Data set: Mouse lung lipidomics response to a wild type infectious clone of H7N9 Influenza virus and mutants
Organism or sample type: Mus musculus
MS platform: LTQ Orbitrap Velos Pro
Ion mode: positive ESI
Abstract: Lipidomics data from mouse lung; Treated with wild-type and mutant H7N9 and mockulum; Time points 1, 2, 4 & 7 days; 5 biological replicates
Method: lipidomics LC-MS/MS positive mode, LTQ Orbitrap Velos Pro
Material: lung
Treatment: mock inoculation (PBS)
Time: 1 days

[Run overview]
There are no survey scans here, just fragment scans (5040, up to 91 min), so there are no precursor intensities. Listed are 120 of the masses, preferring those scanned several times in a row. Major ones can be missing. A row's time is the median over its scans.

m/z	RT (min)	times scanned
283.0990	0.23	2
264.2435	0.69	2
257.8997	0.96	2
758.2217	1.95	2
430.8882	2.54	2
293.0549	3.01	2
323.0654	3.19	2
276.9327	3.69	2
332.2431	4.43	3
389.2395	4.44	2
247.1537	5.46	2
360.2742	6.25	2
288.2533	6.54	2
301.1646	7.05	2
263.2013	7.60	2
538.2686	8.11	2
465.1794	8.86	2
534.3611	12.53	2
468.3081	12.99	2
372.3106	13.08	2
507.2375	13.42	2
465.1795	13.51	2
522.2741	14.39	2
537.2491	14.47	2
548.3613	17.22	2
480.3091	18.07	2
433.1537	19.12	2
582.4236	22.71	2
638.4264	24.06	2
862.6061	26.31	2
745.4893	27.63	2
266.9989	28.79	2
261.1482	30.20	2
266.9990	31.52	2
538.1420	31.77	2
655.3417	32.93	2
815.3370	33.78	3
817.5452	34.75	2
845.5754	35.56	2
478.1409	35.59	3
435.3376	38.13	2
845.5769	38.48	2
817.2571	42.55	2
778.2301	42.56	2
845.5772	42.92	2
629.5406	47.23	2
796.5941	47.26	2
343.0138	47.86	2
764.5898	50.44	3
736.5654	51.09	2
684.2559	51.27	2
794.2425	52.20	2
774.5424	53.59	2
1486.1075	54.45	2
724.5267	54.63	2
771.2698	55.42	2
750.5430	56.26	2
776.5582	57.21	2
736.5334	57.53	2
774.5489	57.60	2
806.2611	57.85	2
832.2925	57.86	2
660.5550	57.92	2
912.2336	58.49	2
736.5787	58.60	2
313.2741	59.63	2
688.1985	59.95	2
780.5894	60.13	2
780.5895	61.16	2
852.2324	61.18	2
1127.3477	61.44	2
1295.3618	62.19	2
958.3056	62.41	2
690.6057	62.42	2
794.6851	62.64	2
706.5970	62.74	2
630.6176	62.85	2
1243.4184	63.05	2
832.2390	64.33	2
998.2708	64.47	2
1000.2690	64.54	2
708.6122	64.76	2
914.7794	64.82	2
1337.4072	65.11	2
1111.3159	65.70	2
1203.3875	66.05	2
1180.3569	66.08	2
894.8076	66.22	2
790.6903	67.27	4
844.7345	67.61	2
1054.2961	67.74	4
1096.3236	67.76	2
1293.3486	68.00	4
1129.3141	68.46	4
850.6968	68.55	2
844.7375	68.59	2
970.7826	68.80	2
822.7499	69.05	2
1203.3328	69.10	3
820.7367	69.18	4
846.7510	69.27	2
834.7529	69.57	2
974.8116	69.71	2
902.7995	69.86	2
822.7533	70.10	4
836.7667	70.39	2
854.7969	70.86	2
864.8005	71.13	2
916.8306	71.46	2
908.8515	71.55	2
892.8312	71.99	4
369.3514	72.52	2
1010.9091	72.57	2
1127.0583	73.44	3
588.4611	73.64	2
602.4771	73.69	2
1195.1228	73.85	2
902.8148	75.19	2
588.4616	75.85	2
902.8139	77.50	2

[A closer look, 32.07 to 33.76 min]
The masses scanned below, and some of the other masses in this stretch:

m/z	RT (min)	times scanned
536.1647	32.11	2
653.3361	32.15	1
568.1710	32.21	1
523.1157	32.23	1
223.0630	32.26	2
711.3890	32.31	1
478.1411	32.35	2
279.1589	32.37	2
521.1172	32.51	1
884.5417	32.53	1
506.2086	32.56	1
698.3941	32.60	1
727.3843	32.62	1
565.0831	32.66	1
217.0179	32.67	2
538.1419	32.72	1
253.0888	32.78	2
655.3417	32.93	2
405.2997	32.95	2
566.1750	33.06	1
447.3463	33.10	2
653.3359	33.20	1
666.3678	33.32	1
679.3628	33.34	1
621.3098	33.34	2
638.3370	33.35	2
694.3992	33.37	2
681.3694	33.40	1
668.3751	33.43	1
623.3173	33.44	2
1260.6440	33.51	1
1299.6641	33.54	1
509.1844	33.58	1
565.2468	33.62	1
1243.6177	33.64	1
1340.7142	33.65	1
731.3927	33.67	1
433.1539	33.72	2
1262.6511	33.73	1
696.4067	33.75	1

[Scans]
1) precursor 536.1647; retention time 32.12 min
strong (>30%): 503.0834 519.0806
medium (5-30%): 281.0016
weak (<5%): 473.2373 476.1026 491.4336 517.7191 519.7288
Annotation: Likely siloxane background ion. A better scan would help confirm this.

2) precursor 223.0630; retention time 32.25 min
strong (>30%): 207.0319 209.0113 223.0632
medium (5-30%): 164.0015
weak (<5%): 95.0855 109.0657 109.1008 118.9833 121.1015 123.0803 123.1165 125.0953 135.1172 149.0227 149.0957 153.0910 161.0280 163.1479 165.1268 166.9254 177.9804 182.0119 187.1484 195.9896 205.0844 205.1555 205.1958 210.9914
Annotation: No annotation.

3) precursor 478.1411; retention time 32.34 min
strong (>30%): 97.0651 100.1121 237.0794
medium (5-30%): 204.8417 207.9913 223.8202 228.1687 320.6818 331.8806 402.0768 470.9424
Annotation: By mass alone: 100.1121 C6H14N+, 97.0651 C6H9O+.

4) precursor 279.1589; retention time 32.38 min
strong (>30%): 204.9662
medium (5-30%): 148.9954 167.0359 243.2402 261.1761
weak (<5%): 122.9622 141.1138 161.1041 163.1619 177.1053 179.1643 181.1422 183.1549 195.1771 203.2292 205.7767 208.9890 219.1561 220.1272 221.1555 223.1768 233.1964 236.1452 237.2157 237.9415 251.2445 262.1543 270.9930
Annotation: Ion formula C16H23O4+; adduct and structure open. A better scan would help confirm this. Much of the strong signal is not assigned to this ion.

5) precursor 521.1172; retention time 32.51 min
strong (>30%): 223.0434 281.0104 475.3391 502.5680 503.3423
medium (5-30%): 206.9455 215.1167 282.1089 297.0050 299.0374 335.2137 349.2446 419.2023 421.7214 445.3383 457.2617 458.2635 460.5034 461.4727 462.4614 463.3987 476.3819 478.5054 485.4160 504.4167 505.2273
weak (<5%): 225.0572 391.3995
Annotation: Likely siloxane background ion. A better scan would help confirm this.

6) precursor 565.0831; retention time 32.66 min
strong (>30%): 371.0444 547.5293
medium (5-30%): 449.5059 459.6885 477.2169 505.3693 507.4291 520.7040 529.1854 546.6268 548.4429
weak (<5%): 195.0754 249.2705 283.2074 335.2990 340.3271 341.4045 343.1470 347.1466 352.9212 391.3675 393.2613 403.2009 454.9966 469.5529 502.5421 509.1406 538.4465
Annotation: Tentative composition C16H27N2O16P2+. A better scan would help confirm this.
Chance of each structure for C16H26N2O16P2 [M+H]+: dTDP-D-glucose, Cc1cn(C2CC(O)C(COP(=O)(O)OP(=O)(O)OC3OC(CO)C(O)C(O)C3O)O2)c(=O)[nH]c1=O, p=0.37; other, p=0.63

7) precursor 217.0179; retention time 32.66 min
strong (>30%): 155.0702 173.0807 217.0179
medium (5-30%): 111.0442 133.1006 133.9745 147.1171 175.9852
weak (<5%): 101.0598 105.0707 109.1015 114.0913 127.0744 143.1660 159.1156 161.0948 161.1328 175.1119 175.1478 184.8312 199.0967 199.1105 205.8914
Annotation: By mass alone: 111.0442 C6H7O2+.

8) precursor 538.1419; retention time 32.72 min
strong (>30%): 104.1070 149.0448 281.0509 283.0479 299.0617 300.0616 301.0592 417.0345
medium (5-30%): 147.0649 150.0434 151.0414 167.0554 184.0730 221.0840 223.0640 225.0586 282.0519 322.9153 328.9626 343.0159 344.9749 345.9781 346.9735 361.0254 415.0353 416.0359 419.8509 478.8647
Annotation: By mass alone: 149.0448 C5H9O5+, 104.1070 C5H14NO+.

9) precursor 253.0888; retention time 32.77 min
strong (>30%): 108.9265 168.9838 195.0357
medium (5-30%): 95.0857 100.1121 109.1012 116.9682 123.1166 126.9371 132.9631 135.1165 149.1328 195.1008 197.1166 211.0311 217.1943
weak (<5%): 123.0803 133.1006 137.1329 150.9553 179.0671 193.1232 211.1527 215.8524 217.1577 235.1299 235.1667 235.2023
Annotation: By mass alone: 149.1328 C11H17+, 135.1165 C10H15+, 123.1166 C9H15+, 109.1012 C8H13+, 95.0857 C7H11+.

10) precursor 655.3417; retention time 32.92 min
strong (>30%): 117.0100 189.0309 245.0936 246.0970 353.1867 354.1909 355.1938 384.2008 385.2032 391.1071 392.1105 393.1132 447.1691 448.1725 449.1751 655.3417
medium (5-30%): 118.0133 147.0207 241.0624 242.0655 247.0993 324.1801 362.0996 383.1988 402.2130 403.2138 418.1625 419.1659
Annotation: Unassigned.

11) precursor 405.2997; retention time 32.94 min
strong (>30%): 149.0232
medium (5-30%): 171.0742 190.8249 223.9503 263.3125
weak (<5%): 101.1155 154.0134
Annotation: Formula candidates: C25H41O4+, score 0.34.

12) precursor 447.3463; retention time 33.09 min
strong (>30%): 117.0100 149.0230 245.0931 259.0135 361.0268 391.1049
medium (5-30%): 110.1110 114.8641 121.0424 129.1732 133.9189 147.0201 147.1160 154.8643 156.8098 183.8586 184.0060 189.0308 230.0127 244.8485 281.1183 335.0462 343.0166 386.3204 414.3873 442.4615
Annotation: Tentative composition C28H47O4+. Another ion of the same compound would help confirm this.

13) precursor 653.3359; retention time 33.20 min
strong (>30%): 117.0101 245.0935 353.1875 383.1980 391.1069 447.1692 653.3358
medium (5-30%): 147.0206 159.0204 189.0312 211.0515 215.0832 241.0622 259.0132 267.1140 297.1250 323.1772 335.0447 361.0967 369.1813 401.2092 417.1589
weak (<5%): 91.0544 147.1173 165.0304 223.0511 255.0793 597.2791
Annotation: Tentative composition C34H55O8P2+.
Peak assignments: 147.0206 = C5H8O3P+; 159.0204 = C6H8O3P+; 165.0304 = C5H10O4P+; 189.0312 = C7H10O4P+; 211.0515 = C10H12O3P+; 215.0832 = C10H16O3P+; 241.0622 = C11H14O4P+; 245.0935 = C11H18O4P+; 259.0132 = C6H13O7P2+; 267.1140 = C14H20O3P+; 297.1250 = C15H22O4P+; 323.1772 = C18H28O3P+; 335.0447 = C12H17O7P2+; 353.1875 = C19H30O4P+; 361.0967 = C15H23O6P2+; 369.1813 = C19H30O5P+; 383.1980 = C20H32O5P+; 391.1069 = C16H25O7P2+; 417.1589 = C19H31O6P2+; 447.1692 = C20H33O7P2+; 653.3358 = precursor

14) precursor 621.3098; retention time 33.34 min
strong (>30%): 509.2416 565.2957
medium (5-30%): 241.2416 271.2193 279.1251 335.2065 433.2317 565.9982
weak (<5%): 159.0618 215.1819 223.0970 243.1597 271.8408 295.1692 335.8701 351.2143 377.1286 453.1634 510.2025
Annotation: Ion formula C33H51O7P2+; adduct and structure open. A better scan would help confirm this.

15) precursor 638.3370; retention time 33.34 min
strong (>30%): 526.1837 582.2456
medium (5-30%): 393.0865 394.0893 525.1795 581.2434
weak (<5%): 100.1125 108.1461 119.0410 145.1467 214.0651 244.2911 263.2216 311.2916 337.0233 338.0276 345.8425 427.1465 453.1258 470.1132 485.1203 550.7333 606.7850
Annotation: Tentative composition C33H54NO7P2+. Another ion of the same compound would help confirm this. Much of the strong signal is not assigned to this ion.

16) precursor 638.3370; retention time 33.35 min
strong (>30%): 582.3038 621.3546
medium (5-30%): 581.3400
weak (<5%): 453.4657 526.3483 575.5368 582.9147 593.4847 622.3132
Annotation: Tentative composition C33H54NO7P2+. Another ion of the same compound would help confirm this. Much of the strong signal is not assigned to this ion.

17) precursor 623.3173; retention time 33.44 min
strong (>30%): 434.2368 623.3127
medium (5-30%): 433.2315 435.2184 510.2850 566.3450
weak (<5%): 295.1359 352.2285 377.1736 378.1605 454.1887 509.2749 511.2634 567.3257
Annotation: Tentative composition C33H51O7P2+. The selected precursor is its M+2 isotope peak.

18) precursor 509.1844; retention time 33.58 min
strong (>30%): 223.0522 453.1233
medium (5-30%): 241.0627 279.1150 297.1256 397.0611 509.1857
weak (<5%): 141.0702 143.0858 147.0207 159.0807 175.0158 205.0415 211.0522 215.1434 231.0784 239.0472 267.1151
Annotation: Likely metal adduct ion.

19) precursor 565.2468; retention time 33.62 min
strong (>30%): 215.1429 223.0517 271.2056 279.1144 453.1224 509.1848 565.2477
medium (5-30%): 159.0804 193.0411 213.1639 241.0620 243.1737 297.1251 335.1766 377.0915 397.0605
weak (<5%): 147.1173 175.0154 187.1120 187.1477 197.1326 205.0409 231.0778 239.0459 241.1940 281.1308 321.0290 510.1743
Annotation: Tentative composition C29H43O7P2+.
Peak assignments: 159.0804 = C11H11O+; 213.1639 = C16H21+; 215.1429 = C15H19O+; 223.0517 = C11H12O3P+; 241.0620 = C11H14O4P+; 243.1737 = C17H23O+; 271.2056 = C19H27O+; 279.1144 = C15H20O3P+; 297.1251 = C15H22O4P+; 335.1766 = C19H28O3P+; 377.0915 = C15H23O7P2+; 397.0605 = C17H19O7P2+; 453.1224 = C21H27O7P2+; 509.1848 = C25H35O7P2+; 565.2477 = precursor

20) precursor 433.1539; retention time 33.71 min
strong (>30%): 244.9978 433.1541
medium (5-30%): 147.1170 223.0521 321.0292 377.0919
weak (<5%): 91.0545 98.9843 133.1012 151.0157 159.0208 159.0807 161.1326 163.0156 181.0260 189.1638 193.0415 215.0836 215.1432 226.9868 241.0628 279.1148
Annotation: Neutral losses: C4H8 to 377.0919. By mass alone: 161.1326 C12H17+, 147.1170 C11H15+. Formula candidates: C19H31O7P2+, score 0.10.

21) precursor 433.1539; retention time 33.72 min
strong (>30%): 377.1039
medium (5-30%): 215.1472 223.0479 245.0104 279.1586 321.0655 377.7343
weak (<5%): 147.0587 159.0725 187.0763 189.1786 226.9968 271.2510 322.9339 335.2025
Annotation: Formula candidates: C20H25N4O5S+, score 0.23.

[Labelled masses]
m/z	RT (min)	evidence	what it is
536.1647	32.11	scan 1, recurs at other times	probably a siloxane background ion (perhaps background, or a peak's tail)
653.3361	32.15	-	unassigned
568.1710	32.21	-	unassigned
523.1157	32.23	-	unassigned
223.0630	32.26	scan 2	unassigned
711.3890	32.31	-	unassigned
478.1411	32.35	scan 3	unassigned
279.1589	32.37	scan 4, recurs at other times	probably C16H23O4+ (the spectrum may be mixed) (perhaps background, or a peak's tail)
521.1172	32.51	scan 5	probably a siloxane background ion
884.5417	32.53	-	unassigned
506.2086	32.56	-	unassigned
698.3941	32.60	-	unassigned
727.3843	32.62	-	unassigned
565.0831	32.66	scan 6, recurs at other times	tentatively C16H27N2O16P2+ (perhaps background, or a peak's tail)
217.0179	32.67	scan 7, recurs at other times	unassigned (perhaps background, or a peak's tail)
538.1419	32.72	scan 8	unassigned
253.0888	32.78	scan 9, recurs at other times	unassigned (perhaps background, or a peak's tail)
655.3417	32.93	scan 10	unassigned
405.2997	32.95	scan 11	unassigned
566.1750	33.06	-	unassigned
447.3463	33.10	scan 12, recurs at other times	tentatively C28H47O4+ (perhaps background, or a peak's tail)
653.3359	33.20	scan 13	tentatively C34H55O8P2+
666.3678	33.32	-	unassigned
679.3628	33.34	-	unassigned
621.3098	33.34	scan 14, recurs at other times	probably C33H51O7P2+ (perhaps background, or a peak's tail)
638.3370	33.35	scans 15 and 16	tentatively C33H54NO7P2+ (the spectrum may be mixed)
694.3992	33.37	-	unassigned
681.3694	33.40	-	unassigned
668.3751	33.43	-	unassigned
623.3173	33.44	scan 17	perhaps an isotope peak of C33H51O7P2+
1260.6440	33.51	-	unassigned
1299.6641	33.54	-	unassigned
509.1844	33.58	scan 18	probably a metal adduct ion
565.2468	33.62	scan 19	tentatively C29H43O7P2+
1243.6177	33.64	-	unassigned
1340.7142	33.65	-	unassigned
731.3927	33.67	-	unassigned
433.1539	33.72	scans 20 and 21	unassigned
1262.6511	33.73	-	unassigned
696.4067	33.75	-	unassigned